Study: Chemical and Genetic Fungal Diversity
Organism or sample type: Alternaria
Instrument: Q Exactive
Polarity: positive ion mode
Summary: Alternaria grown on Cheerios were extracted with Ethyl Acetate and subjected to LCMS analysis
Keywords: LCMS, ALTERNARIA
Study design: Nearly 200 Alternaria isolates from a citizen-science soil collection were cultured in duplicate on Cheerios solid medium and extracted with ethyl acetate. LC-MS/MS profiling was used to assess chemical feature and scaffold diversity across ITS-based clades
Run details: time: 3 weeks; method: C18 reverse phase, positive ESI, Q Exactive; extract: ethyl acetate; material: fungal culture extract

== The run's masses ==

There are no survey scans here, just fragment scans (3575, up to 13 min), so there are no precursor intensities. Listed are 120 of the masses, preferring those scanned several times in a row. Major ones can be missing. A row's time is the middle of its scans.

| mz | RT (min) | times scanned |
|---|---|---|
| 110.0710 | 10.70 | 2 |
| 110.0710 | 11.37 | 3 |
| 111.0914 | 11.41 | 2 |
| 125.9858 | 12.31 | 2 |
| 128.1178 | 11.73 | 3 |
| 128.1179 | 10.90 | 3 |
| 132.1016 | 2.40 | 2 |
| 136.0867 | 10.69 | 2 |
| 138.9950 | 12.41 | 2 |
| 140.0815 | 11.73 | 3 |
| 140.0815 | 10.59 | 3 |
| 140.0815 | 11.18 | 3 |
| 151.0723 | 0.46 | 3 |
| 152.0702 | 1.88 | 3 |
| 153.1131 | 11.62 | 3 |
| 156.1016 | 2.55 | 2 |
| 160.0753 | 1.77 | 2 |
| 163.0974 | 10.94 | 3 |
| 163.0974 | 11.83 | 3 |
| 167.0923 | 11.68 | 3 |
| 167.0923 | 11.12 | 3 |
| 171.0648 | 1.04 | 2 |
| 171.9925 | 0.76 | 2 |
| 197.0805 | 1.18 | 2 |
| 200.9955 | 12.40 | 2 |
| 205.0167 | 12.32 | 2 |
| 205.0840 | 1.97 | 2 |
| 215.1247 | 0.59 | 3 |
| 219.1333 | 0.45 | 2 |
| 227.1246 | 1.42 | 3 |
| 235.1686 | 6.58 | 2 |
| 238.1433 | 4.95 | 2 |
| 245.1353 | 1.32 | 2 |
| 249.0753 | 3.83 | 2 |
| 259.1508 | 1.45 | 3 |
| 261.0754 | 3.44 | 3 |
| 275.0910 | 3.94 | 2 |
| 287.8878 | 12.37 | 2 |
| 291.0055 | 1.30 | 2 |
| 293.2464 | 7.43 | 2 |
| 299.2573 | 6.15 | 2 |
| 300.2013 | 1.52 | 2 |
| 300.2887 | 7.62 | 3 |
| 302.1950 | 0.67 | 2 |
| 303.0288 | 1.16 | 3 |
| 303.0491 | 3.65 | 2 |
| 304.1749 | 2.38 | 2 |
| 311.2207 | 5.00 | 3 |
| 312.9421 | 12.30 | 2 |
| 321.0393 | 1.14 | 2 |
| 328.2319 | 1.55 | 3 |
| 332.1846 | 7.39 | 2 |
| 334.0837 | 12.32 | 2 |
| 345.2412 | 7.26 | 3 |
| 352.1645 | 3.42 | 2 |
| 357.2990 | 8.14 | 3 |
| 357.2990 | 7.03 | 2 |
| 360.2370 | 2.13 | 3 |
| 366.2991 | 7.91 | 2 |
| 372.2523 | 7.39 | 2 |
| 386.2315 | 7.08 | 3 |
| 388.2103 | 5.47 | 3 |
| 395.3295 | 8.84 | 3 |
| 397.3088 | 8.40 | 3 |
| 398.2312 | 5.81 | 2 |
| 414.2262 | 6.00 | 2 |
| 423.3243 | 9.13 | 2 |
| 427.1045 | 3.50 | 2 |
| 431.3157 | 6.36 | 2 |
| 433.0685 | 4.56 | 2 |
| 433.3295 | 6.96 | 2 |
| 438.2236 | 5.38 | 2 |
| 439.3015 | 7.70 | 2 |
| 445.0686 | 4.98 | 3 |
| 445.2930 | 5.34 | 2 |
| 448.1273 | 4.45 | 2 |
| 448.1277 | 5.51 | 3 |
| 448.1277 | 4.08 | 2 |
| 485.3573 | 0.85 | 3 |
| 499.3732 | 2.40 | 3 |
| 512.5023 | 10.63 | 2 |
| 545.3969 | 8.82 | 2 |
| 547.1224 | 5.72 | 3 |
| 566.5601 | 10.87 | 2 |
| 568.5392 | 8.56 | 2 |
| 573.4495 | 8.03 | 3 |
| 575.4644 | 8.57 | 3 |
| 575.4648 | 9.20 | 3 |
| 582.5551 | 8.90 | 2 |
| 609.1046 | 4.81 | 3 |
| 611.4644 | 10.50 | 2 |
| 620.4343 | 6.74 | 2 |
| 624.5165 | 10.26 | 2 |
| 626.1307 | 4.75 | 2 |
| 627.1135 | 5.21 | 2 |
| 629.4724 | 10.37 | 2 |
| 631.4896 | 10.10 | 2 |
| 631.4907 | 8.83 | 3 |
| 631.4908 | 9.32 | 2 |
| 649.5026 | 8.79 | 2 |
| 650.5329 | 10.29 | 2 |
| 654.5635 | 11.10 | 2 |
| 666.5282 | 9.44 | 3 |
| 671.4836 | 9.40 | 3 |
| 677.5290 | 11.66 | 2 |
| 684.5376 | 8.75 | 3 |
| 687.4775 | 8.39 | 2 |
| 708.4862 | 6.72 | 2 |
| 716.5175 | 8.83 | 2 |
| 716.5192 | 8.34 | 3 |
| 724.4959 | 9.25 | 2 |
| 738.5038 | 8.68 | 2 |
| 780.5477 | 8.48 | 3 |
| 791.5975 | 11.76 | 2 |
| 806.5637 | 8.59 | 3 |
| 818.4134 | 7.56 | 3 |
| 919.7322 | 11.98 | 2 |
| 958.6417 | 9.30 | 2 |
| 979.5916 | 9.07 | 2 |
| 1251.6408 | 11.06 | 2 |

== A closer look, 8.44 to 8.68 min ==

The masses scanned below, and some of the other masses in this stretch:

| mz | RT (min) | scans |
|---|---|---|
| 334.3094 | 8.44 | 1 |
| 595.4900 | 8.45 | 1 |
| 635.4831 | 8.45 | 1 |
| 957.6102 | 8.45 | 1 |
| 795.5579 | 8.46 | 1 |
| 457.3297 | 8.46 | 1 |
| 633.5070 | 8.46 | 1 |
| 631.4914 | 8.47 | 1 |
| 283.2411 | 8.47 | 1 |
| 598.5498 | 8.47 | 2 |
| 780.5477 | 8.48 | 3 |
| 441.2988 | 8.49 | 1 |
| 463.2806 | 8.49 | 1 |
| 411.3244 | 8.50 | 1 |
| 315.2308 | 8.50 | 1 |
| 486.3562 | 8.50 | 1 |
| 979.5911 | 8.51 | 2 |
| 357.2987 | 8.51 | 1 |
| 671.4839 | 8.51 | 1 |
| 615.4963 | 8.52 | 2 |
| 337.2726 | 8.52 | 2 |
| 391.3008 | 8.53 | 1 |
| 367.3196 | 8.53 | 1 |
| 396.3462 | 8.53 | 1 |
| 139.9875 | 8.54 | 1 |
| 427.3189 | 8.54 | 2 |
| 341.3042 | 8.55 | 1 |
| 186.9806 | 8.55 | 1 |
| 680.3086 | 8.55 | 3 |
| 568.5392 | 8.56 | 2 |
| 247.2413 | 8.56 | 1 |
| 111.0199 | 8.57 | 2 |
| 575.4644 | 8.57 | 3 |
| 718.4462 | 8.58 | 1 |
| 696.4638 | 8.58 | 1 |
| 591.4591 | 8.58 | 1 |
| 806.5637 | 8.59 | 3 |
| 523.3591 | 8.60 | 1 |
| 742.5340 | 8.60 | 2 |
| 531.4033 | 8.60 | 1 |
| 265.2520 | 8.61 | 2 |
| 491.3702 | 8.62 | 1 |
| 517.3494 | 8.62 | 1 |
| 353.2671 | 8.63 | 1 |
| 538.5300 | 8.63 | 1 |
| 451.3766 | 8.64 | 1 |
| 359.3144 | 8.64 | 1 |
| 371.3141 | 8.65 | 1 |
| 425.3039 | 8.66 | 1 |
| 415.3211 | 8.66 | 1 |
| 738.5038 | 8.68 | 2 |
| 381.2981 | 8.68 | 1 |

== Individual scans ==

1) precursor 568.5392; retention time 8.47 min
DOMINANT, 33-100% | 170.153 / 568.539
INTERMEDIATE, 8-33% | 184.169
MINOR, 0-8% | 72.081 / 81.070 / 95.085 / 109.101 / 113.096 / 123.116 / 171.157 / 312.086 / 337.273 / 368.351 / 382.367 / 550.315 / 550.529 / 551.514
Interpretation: Tentative composition C34H70N3O3+. This ion alone may not settle the call.
Peak assignments:
  m/z 568.539 C34H70N3O3+ precursor
  m/z 382.367 C24H48NO2+
  m/z 368.351 C23H46NO2+
  m/z 184.169 C11H22NO+
  m/z 170.153 C10H20NO+
  m/z 113.096 C7H13O+

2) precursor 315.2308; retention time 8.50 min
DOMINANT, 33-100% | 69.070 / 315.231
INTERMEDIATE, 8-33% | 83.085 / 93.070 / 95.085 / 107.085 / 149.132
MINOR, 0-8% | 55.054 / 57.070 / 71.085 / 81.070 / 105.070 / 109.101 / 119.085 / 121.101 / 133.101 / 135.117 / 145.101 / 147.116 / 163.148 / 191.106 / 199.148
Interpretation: Ion formula C21H31O2+; adduct and structure open.
Peak assignments:
  m/z 315.231 C21H31O2+ precursor
  m/z 199.148 C15H19+
  m/z 191.106 C12H15O2+
  m/z 163.148 C12H19+
  m/z 149.132 C11H17+
  m/z 147.116 C11H15+
  m/z 145.101 C11H13+
  m/z 135.117 C10H15+
  m/z 133.101 C10H13+
  m/z 119.085 C9H11+
  m/z 109.101 C8H13+
  m/z 107.085 C8H11+
  m/z 105.070 C8H9+
  m/z 95.085 C7H11+
  m/z 93.070 C7H9+
  m/z 83.085 C6H11+
  m/z 81.070 C6H9+
  m/z 71.085 C5H11+
  m/z 69.070 C5H9+
  m/z 57.070 C4H9+
  m/z 55.054 C4H7+

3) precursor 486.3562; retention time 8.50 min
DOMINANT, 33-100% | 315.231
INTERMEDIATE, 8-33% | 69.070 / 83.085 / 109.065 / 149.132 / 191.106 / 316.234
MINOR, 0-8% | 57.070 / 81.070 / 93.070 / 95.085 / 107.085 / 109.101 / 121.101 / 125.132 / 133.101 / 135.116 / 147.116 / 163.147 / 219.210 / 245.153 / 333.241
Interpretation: Tentative composition C30H48NO4+. This ion alone may not settle the call.
Peak assignments:
  m/z 333.241 C21H33O3+
  m/z 315.231 C21H31O2+
  m/z 245.153 C16H21O2+
  m/z 219.210 C16H27+
  m/z 191.106 C12H15O2+
  m/z 163.147 C12H19+
  m/z 149.132 C11H17+
  m/z 147.116 C11H15+
  m/z 125.132 C9H17+
  m/z 109.065 C7H9O+
  m/z 107.085 C8H11+
  m/z 95.085 C7H11+
  m/z 93.070 C7H9+
  m/z 83.085 C6H11+
  m/z 81.070 C6H9+
  m/z 69.070 C5H9+
  m/z 57.070 C4H9+

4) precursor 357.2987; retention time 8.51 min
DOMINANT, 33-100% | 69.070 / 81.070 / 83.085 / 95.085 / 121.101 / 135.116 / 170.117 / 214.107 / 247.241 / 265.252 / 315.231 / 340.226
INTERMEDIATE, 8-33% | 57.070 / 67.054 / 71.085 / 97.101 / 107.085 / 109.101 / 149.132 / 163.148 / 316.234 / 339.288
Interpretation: Ion formula C21H41O4+; adduct and structure open. Class: Glycerolipids.
Peak assignments:
  m/z 339.288 C21H39O3+ (H2O lost)
  m/z 265.252 C18H33O+ (C3H8O3 lost)
  m/z 247.241 C18H31+
  m/z 163.148 C12H19+
  m/z 149.132 C11H17+
  m/z 135.116 C10H15+
  m/z 109.101 C8H13+
  m/z 107.085 C8H11+
  m/z 97.101 C7H13+
  m/z 95.085 C7H11+
  m/z 83.085 C6H11+
  m/z 81.070 C6H9+
  m/z 71.085 C5H11+
  m/z 69.070 C5H9+
  m/z 67.054 C5H7+
  m/z 57.070 C4H9+

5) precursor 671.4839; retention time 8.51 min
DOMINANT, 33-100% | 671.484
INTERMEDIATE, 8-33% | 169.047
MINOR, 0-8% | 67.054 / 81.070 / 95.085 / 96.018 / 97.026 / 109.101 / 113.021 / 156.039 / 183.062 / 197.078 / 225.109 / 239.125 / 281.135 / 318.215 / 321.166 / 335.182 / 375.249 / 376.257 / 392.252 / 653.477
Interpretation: Tentative composition C39H68NaO7+.
Peak assignments:
  m/z 671.484 C39H68NaO7+ precursor
  m/z 375.249 C21H36NaO4+
  m/z 335.182 C17H28NaO5+
  m/z 321.166 C16H26NaO5+
  m/z 281.135 C13H22NaO5+
  m/z 239.125 C11H20NaO4+
  m/z 225.109 C10H18NaO4+
  m/z 197.078 C8H14NaO4+
  m/z 183.062 C7H12NaO4+
  m/z 169.047 C6H10NaO4+
  m/z 113.021 C3H6NaO3+
  m/z 109.101 C8H13+
  m/z 97.026 C3H6NaO2+
  m/z 95.085 C7H11+
  m/z 81.070 C6H9+
  m/z 67.054 C5H7+

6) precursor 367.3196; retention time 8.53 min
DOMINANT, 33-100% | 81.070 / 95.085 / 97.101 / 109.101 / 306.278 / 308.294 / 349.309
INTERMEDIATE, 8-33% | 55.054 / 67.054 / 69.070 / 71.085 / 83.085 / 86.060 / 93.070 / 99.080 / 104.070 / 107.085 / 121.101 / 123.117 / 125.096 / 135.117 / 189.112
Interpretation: Ion formula C23H43O3+; adduct and structure open.
Peak assignments:
  m/z 349.309 C23H41O2+ (H2O lost)
  m/z 135.117 C10H15+
  m/z 125.096 C8H13O+
  m/z 123.117 C9H15+
  m/z 109.101 C8H13+
  m/z 107.085 C8H11+
  m/z 99.080 C6H11O+
  m/z 97.101 C7H13+
  m/z 95.085 C7H11+
  m/z 93.070 C7H9+
  m/z 83.085 C6H11+
  m/z 81.070 C6H9+
  m/z 71.085 C5H11+
  m/z 69.070 C5H9+
  m/z 67.054 C5H7+
  m/z 55.054 C4H7+

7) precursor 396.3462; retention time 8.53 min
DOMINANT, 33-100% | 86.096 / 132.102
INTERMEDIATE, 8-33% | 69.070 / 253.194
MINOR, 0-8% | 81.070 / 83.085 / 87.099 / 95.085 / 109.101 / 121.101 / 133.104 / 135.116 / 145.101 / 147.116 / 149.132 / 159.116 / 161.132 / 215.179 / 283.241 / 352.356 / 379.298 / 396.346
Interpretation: Likely formula C24H45NO3 ([M+H]+, ion C24H46NO3+). Class: Carboxylic acids and derivatives.
Peak assignments:
  m/z 396.346 C24H46NO3+ precursor
  m/z 283.241 C21H31+
  m/z 215.179 C16H23+
  m/z 161.132 C12H17+
  m/z 147.116 C11H15+
  m/z 132.102 C6H14NO2+
  m/z 86.096 C5H12N+
  m/z 81.070 C6H9+
  m/z 69.070 C5H9+

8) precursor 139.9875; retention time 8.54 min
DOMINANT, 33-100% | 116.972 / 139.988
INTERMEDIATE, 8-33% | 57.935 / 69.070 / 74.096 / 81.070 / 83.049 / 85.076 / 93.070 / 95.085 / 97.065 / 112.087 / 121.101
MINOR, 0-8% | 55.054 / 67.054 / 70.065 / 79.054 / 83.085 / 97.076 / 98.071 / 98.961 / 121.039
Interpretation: No annotation.

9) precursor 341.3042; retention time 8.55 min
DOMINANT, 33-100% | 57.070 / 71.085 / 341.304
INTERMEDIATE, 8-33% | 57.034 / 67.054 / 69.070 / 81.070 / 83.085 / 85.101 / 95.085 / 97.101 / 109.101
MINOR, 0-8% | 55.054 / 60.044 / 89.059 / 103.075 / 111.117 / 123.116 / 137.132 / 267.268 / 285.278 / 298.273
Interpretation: Probably MG 18:0, C21H42O4, as [M+H-H2O]+.
Peak assignments:
  m/z 341.304 C21H41O3+ precursor
  m/z 285.278 C18H37O2+ (C3H4O lost)
  m/z 267.268 C18H35O+ (C3H6O2 lost)
  m/z 137.132 C10H17+
  m/z 123.116 C9H15+
  m/z 111.117 C8H15+
  m/z 109.101 C8H13+
  m/z 103.075 C5H11O2+
  m/z 97.101 C7H13+
  m/z 95.085 C7H11+
  m/z 85.101 C6H13+
  m/z 83.085 C6H11+
  m/z 81.070 C6H9+
  m/z 71.085 C5H11+
  m/z 69.070 C5H9+
  m/z 67.054 C5H7+
  m/z 57.070 C4H9+
  m/z 57.034 C3H5O+
  m/z 55.054 C4H7+

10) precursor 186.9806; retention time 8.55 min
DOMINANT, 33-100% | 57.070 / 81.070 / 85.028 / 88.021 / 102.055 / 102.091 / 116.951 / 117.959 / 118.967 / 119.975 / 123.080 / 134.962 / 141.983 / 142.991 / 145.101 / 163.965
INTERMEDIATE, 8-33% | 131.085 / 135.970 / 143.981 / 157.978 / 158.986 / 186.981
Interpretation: Losses from the precursor: CO to 158.986, CO2 to 142.991.

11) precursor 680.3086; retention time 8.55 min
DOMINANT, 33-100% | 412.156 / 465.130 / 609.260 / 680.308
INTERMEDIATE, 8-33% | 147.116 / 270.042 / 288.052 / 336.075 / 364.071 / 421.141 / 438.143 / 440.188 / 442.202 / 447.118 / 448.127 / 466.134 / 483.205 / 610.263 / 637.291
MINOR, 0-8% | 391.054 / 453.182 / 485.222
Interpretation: By mass alone: 147.116 C11H15+.

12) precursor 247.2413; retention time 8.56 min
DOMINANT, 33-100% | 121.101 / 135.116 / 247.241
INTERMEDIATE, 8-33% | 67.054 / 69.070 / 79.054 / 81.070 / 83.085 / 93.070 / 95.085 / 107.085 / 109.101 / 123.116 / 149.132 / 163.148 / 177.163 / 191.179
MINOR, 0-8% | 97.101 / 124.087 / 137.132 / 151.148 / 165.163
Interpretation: Ion formula C18H31+; adduct and structure open. Possibly formed in the source.
Peak assignments:
  m/z 247.241 C18H31+ precursor
  m/z 191.179 C14H23+ (C4H8 lost)
  m/z 177.163 C13H21+ (C5H10 lost)
  m/z 165.163 C12H21+ (C6H10 lost)
  m/z 163.148 C12H19+ (C6H12 lost)
  m/z 151.148 C11H19+ (C7H12 lost)
  m/z 149.132 C11H17+ (C7H14 lost)
  m/z 137.132 C10H17+
  m/z 135.116 C10H15+
  m/z 123.116 C9H15+
  m/z 109.101 C8H13+
  m/z 107.085 C8H11+
  m/z 97.101 C7H13+
  m/z 95.085 C7H11+
  m/z 93.070 C7H9+
  m/z 83.085 C6H11+
  m/z 81.070 C6H9+
  m/z 79.054 C6H7+
  m/z 69.070 C5H9+
  m/z 67.054 C5H7+

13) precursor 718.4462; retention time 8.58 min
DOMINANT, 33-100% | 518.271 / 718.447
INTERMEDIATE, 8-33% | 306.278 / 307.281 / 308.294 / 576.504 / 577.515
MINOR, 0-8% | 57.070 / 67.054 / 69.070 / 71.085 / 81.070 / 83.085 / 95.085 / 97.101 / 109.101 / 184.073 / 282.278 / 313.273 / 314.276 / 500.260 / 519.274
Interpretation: By mass alone: 109.101 C8H13+, 97.101 C7H13+, 95.085 C7H11+, 83.085 C6H11+, 81.070 C6H9+, 71.085 C5H11+, 69.070 C5H9+, 67.054 C5H7+, 57.070 C4H9+.

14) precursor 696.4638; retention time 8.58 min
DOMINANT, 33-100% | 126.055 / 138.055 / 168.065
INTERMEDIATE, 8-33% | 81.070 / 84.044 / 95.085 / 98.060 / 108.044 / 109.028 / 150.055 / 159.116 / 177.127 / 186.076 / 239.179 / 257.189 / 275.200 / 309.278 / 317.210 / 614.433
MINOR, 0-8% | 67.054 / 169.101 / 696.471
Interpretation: By mass alone: 169.101 C13H13+, 168.065 C8H10NO3+, 159.116 C12H15+, 138.055 C7H8NO2+, 126.055 C6H8NO2+, 109.028 C6H5O2+, 108.044 C6H6NO+, 98.060 C5H8NO+, 95.085 C7H11+, 84.044 C4H6NO+, 81.070 C6H9+, 67.054 C5H7+.

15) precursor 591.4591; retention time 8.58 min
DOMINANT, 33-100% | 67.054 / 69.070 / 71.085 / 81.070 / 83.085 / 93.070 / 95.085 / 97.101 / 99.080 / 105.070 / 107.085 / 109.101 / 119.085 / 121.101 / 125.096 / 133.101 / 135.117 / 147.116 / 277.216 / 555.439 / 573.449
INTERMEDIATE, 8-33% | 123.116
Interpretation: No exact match. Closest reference: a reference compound, CC(=O)OC(C)(C)C1CCC(C)(C2CCC3(C)C2CCC2C4(C)CCC(O)C(C)(C)C4CCC23C)O1 ([M+H]+ 503.4095), shifted by +88.0524 (+C4H8O2). 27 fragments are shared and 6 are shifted. Formula C36H62O6, [M+H]+. The scaffold is a hypothesis.
Peak assignments:
  m/z 573.449 C36H61O5+ (H2O lost)
  m/z 555.439 C36H59O4+ (2 H2O lost)
  m/z 277.216 C18H29O2+
  m/z 147.116 C11H15+
  m/z 135.117 C10H15+
  m/z 133.101 C10H13+
  m/z 123.116 C9H15+
  m/z 119.085 C9H11+
  m/z 109.101 C8H13+
  m/z 107.085 C8H11+
  m/z 105.070 C8H9+
  m/z 99.080 C6H11O+
  m/z 97.101 C7H13+
  m/z 95.085 C7H11+
  m/z 93.070 C7H9+
  m/z 83.085 C6H11+
  m/z 81.070 C6H9+
  m/z 69.070 C5H9+
  m/z 67.054 C5H7+

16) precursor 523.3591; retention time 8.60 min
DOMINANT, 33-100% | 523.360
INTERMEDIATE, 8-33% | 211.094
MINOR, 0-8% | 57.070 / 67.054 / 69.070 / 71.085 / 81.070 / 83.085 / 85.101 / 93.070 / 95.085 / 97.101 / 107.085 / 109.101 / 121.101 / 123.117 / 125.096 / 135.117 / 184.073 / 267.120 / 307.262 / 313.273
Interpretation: Tentative composition C28H52NaO7+.
Peak assignments:
  m/z 523.360 C28H52NaO7+ precursor
  m/z 313.273 C19H37O3+
  m/z 307.262 C20H35O2+
  m/z 267.120 C12H20NaO5+
  m/z 211.094 C9H16NaO4+
  m/z 135.117 C10H15+
  m/z 125.096 C8H13O+
  m/z 123.117 C9H15+
  m/z 109.101 C8H13+
  m/z 107.085 C8H11+
  m/z 97.101 C7H13+
  m/z 95.085 C7H11+
  m/z 93.070 C7H9+
  m/z 85.101 C6H13+
  m/z 83.085 C6H11+
  m/z 81.070 C6H9+
  m/z 71.085 C5H11+
  m/z 69.070 C5H9+
  m/z 67.054 C5H7+
  m/z 57.070 C4H9+

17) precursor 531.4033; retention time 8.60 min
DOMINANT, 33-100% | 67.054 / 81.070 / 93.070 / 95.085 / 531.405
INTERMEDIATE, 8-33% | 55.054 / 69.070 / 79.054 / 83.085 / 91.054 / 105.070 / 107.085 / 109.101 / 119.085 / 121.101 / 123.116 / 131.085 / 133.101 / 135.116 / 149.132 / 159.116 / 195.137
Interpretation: Ion formula C33H55O5+; adduct and structure open.
Peak assignments:
  m/z 531.405 C33H55O5+ precursor
  m/z 195.137 C12H19O2+
  m/z 159.116 C12H15+
  m/z 149.132 C11H17+
  m/z 135.116 C10H15+
  m/z 133.101 C10H13+
  m/z 131.085 C10H11+
  m/z 123.116 C9H15+
  m/z 119.085 C9H11+
  m/z 109.101 C8H13+
  m/z 107.085 C8H11+
  m/z 105.070 C8H9+
  m/z 95.085 C7H11+
  m/z 93.070 C7H9+
  m/z 91.054 C7H7+
  m/z 83.085 C6H11+
  m/z 81.070 C6H9+
  m/z 79.054 C6H7+
  m/z 69.070 C5H9+
  m/z 67.054 C5H7+
  m/z 55.054 C4H7+

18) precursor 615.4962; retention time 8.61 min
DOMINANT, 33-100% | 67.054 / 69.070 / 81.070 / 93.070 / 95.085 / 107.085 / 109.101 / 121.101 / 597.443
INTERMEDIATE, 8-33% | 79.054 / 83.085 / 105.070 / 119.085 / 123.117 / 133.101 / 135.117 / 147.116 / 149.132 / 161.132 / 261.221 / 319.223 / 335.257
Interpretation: Likely formula C39H66O5 ([M+H]+, ion C39H67O5+). Class: Glycerolipids.
Peak assignments:
  m/z 335.257 C21H35O3+
  m/z 261.221 C18H29O+
  m/z 161.132 C12H17+
  m/z 149.132 C11H17+
  m/z 147.116 C11H15+
  m/z 135.117 C10H15+
  m/z 133.101 C10H13+
  m/z 123.117 C9H15+
  m/z 119.085 C9H11+
  m/z 109.101 C8H13+
  m/z 107.085 C8H11+
  m/z 105.070 C8H9+
  m/z 95.085 C7H11+
  m/z 93.070 C7H9+
  m/z 83.085 C6H11+
  m/z 81.070 C6H9+
  m/z 79.054 C6H7+
  m/z 69.070 C5H9+
  m/z 67.054 C5H7+

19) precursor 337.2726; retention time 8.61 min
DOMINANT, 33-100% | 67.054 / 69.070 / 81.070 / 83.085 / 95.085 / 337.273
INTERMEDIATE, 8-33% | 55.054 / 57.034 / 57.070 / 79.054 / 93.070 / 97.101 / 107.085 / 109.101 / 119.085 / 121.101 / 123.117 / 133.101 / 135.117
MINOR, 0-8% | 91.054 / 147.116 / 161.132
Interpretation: Ion formula C21H37O3+; adduct and structure open.
Peak assignments:
  m/z 337.273 C21H37O3+ precursor
  m/z 161.132 C12H17+
  m/z 147.116 C11H15+
  m/z 135.117 C10H15+
  m/z 133.101 C10H13+
  m/z 123.117 C9H15+
  m/z 119.085 C9H11+
  m/z 109.101 C8H13+
  m/z 107.085 C8H11+
  m/z 97.101 C7H13+
  m/z 95.085 C7H11+
  m/z 93.070 C7H9+
  m/z 91.054 C7H7+
  m/z 83.085 C6H11+
  m/z 81.070 C6H9+
  m/z 79.054 C6H7+
  m/z 69.070 C5H9+
  m/z 67.054 C5H7+
  m/z 57.070 C4H9+
  m/z 57.034 C3H5O+
  m/z 55.054 C4H7+

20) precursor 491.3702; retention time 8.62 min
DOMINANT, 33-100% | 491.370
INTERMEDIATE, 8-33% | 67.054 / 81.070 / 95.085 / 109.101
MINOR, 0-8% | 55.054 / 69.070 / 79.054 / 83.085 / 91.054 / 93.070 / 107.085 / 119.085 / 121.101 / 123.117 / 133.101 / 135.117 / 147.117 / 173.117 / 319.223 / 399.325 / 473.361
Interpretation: Ion formula C30H51O5+; adduct and structure open.
Peak assignments:
  m/z 491.370 C30H51O5+ precursor
  m/z 473.361 C30H49O4+ (H2O lost)
  m/z 399.325 C27H43O2+ (C3H8O3 lost)
  m/z 173.117 C9H17O3+
  m/z 147.117 C11H15+
  m/z 135.117 C10H15+
  m/z 133.101 C10H13+
  m/z 123.117 C9H15+
  m/z 119.085 C9H11+
  m/z 109.101 C8H13+
  m/z 107.085 C8H11+
  m/z 95.085 C7H11+
  m/z 93.070 C7H9+
  m/z 91.054 C7H7+
  m/z 83.085 C6H11+
  m/z 81.070 C6H9+
  m/z 79.054 C6H7+
  m/z 69.070 C5H9+
  m/z 67.054 C5H7+
  m/z 55.054 C4H7+

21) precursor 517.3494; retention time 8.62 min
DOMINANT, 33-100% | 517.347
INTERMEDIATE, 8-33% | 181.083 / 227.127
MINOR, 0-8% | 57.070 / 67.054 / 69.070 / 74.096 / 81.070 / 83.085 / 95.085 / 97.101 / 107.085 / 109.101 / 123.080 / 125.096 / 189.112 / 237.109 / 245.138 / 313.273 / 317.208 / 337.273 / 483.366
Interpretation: By mass alone: 125.096 C8H13O+, 123.080 C8H11O+, 109.101 C8H13+, 107.085 C8H11+, 97.101 C7H13+, 95.085 C7H11+, 83.085 C6H11+, 81.070 C6H9+, 74.096 C4H12N+, 69.070 C5H9+, 67.054 C5H7+, 57.070 C4H9+.

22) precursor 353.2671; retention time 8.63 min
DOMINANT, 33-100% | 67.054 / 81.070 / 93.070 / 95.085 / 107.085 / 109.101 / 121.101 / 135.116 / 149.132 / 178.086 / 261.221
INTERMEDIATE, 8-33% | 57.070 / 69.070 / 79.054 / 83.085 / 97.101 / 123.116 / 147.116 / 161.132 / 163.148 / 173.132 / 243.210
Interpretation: Lipid MG 18:3 (C21H36O4, [M+H]+); chains and positions are not fixed.
Peak assignments:
  m/z 261.221 C18H29O+ (C3H8O3 lost)
  m/z 243.210 C18H27+
  m/z 173.132 C13H17+
  m/z 163.148 C12H19+
  m/z 161.132 C12H17+
  m/z 149.132 C11H17+
  m/z 147.116 C11H15+
  m/z 135.116 C10H15+
  m/z 123.116 C9H15+
  m/z 109.101 C8H13+
  m/z 107.085 C8H11+
  m/z 97.101 C7H13+
  m/z 95.085 C7H11+
  m/z 93.070 C7H9+
  m/z 83.085 C6H11+
  m/z 81.070 C6H9+
  m/z 79.054 C6H7+
  m/z 69.070 C5H9+
  m/z 67.054 C5H7+
  m/z 57.070 C4H9+

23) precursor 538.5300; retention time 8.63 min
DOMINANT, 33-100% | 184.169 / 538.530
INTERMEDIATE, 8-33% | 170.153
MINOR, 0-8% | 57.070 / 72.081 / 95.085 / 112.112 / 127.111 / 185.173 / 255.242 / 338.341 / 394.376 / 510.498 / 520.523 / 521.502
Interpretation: Likely formula C33H67N3O2 ([M+H]+, ion C33H68N3O2+). Class: Fatty Acyls.
Possible structures for C33H67N3O2 [M+H]+ (probability):
  CCCCCCCCCCCCCCCCCC(=O)NCCCCNCCCNC(=O)CCCCCCC (in silico) (18%)
  other (82%)
Peak assignments:
  m/z 538.530 C33H68N3O2+ precursor
  m/z 338.341 C22H44NO+
  m/z 184.169 C11H22NO+
  m/z 170.153 C10H20NO+
  m/z 127.111 C8H15O+

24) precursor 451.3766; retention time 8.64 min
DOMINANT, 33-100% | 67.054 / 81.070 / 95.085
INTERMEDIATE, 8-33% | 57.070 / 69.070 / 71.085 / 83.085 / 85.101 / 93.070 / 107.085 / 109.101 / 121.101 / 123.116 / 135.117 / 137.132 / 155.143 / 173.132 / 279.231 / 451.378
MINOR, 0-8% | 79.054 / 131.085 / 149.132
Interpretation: Ion formula C28H51O4+; adduct and structure open.
Peak assignments:
  m/z 451.378 C28H51O4+ precursor
  m/z 279.231 C18H31O2+
  m/z 173.132 C13H17+
  m/z 155.143 C10H19O+
  m/z 149.132 C11H17+
  m/z 137.132 C10H17+
  m/z 135.117 C10H15+
  m/z 131.085 C10H11+
  m/z 123.116 C9H15+
  m/z 109.101 C8H13+
  m/z 107.085 C8H11+
  m/z 95.085 C7H11+
  m/z 93.070 C7H9+
  m/z 85.101 C6H13+
  m/z 83.085 C6H11+
  m/z 81.070 C6H9+
  m/z 79.054 C6H7+
  m/z 71.085 C5H11+
  m/z 69.070 C5H9+
  m/z 67.054 C5H7+
  m/z 57.070 C4H9+

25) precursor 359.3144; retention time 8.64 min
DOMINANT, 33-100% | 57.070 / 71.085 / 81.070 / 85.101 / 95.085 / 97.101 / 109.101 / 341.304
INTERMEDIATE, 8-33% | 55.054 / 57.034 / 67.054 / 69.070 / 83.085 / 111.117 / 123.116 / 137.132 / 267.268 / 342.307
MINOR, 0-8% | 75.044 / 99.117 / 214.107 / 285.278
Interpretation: Likely formula C21H42O4 ([M+H]+, ion C21H43O4+). Class: Glycerolipids.
Peak assignments:
  m/z 341.304 C21H41O3+ (H2O lost)
  m/z 285.278 C18H37O2+ (C3H6O2 lost)
  m/z 267.268 C18H35O+ (C3H8O3 lost)
  m/z 137.132 C10H17+
  m/z 123.116 C9H15+
  m/z 111.117 C8H15+
  m/z 109.101 C8H13+
  m/z 99.117 C7H15+
  m/z 97.101 C7H13+
  m/z 95.085 C7H11+
  m/z 85.101 C6H13+
  m/z 83.085 C6H11+
  m/z 81.070 C6H9+
  m/z 75.044 C3H7O2+
  m/z 71.085 C5H11+
  m/z 69.070 C5H9+
  m/z 67.054 C5H7+
  m/z 57.070 C4H9+
  m/z 57.034 C3H5O+
  m/z 55.054 C4H7+

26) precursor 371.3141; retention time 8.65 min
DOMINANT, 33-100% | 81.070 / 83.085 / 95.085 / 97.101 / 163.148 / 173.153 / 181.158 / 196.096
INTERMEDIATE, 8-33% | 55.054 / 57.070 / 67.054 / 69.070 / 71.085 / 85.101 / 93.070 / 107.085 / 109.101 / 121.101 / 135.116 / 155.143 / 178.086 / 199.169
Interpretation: Likely formula C22H42O4 ([M+H]+, ion C22H43O4+). Class: Fatty Acyls.
Possible structures for C22H42O4 [M+H]+ (probability):
  12-decanoyloxydodecanoic acid, CCCCCCCCCC(=O)OCCCCCCCCCCCC(=O)O (11%)
  other (89%)
Peak assignments:
  m/z 199.169 C12H23O2+
  m/z 181.158 C12H21O+
  m/z 173.153 C10H21O2+
  m/z 163.148 C12H19+
  m/z 155.143 C10H19O+
  m/z 135.116 C10H15+
  m/z 109.101 C8H13+
  m/z 107.085 C8H11+
  m/z 97.101 C7H13+
  m/z 95.085 C7H11+
  m/z 93.070 C7H9+
  m/z 85.101 C6H13+
  m/z 83.085 C6H11+
  m/z 81.070 C6H9+
  m/z 71.085 C5H11+
  m/z 69.070 C5H9+
  m/z 67.054 C5H7+
  m/z 57.070 C4H9+
  m/z 55.054 C4H7+

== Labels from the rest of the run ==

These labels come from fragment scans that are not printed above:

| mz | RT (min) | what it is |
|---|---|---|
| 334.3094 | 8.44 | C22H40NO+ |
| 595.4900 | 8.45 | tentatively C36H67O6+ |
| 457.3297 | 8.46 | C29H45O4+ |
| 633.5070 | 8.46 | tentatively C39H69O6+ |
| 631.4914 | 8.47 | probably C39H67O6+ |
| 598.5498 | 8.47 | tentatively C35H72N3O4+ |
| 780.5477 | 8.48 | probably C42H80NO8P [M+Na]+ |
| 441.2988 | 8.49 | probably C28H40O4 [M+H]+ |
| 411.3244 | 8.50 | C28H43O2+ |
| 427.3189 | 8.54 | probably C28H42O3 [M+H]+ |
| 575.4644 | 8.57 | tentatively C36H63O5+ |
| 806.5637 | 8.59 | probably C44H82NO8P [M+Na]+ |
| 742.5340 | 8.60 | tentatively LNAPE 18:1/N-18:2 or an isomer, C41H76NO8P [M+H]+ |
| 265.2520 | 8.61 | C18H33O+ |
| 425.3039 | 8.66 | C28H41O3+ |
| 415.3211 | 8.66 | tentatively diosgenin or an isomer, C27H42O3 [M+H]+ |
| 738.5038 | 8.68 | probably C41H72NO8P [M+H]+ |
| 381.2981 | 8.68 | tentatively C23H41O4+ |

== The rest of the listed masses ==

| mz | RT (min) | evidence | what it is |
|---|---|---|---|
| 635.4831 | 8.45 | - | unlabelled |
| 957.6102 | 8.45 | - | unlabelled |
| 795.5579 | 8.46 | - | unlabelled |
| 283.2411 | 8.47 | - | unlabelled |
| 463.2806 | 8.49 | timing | probably [M+Na]+ of the molecule that gives 441.2988 (C28H40O4) |
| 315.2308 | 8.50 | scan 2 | C21H31O2+ |
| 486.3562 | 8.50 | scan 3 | tentatively C30H48NO4+ |
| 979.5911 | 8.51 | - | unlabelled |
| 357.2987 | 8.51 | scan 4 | C21H41O4+ |
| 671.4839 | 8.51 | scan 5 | tentatively C39H68NaO7+ |
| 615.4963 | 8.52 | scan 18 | probably C39H66O5 [M+H]+ |
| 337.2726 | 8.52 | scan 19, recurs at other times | C21H37O3+ (perhaps background, or a peak's tail) |
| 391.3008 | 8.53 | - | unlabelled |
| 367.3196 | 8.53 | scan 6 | C23H43O3+ |
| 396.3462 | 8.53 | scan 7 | probably C24H45NO3 [M+H]+ |
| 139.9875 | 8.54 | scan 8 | unlabelled |
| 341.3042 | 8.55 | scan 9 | likely MG 18:0, C21H42O4 [M+H-H2O]+ |
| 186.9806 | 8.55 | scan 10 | unlabelled |
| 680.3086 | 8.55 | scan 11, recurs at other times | unlabelled (perhaps background, or a peak's tail) |
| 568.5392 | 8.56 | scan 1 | tentatively C34H70N3O3+ |
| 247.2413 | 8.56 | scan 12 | C18H31+ |
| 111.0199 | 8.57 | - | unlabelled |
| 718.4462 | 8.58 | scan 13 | unlabelled |
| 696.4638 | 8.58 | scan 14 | unlabelled |
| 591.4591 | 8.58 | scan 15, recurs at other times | probably C36H62O6 [M+H]+ (perhaps background, or a peak's tail) |
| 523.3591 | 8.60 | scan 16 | tentatively C28H52NaO7+ |
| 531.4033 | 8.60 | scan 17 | C33H55O5+ |
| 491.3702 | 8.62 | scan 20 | C30H51O5+ |
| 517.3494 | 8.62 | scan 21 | unlabelled |
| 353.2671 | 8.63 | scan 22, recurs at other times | MG 18:3, C21H36O4 [M+H]+ (perhaps background, or a peak's tail) |
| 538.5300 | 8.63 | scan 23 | probably C33H67N3O2 [M+H]+ |
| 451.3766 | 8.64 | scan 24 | C28H51O4+ |
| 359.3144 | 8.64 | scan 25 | probably C21H42O4 [M+H]+ |
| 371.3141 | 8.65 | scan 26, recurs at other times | probably C22H42O4 [M+H]+ (perhaps background, or a peak's tail) |

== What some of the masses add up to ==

- At 8.49 min, 2 masses probably come from one molecule, C28H40O4: 441.2988 [M+H]+ and 463.2806 [M+Na]+.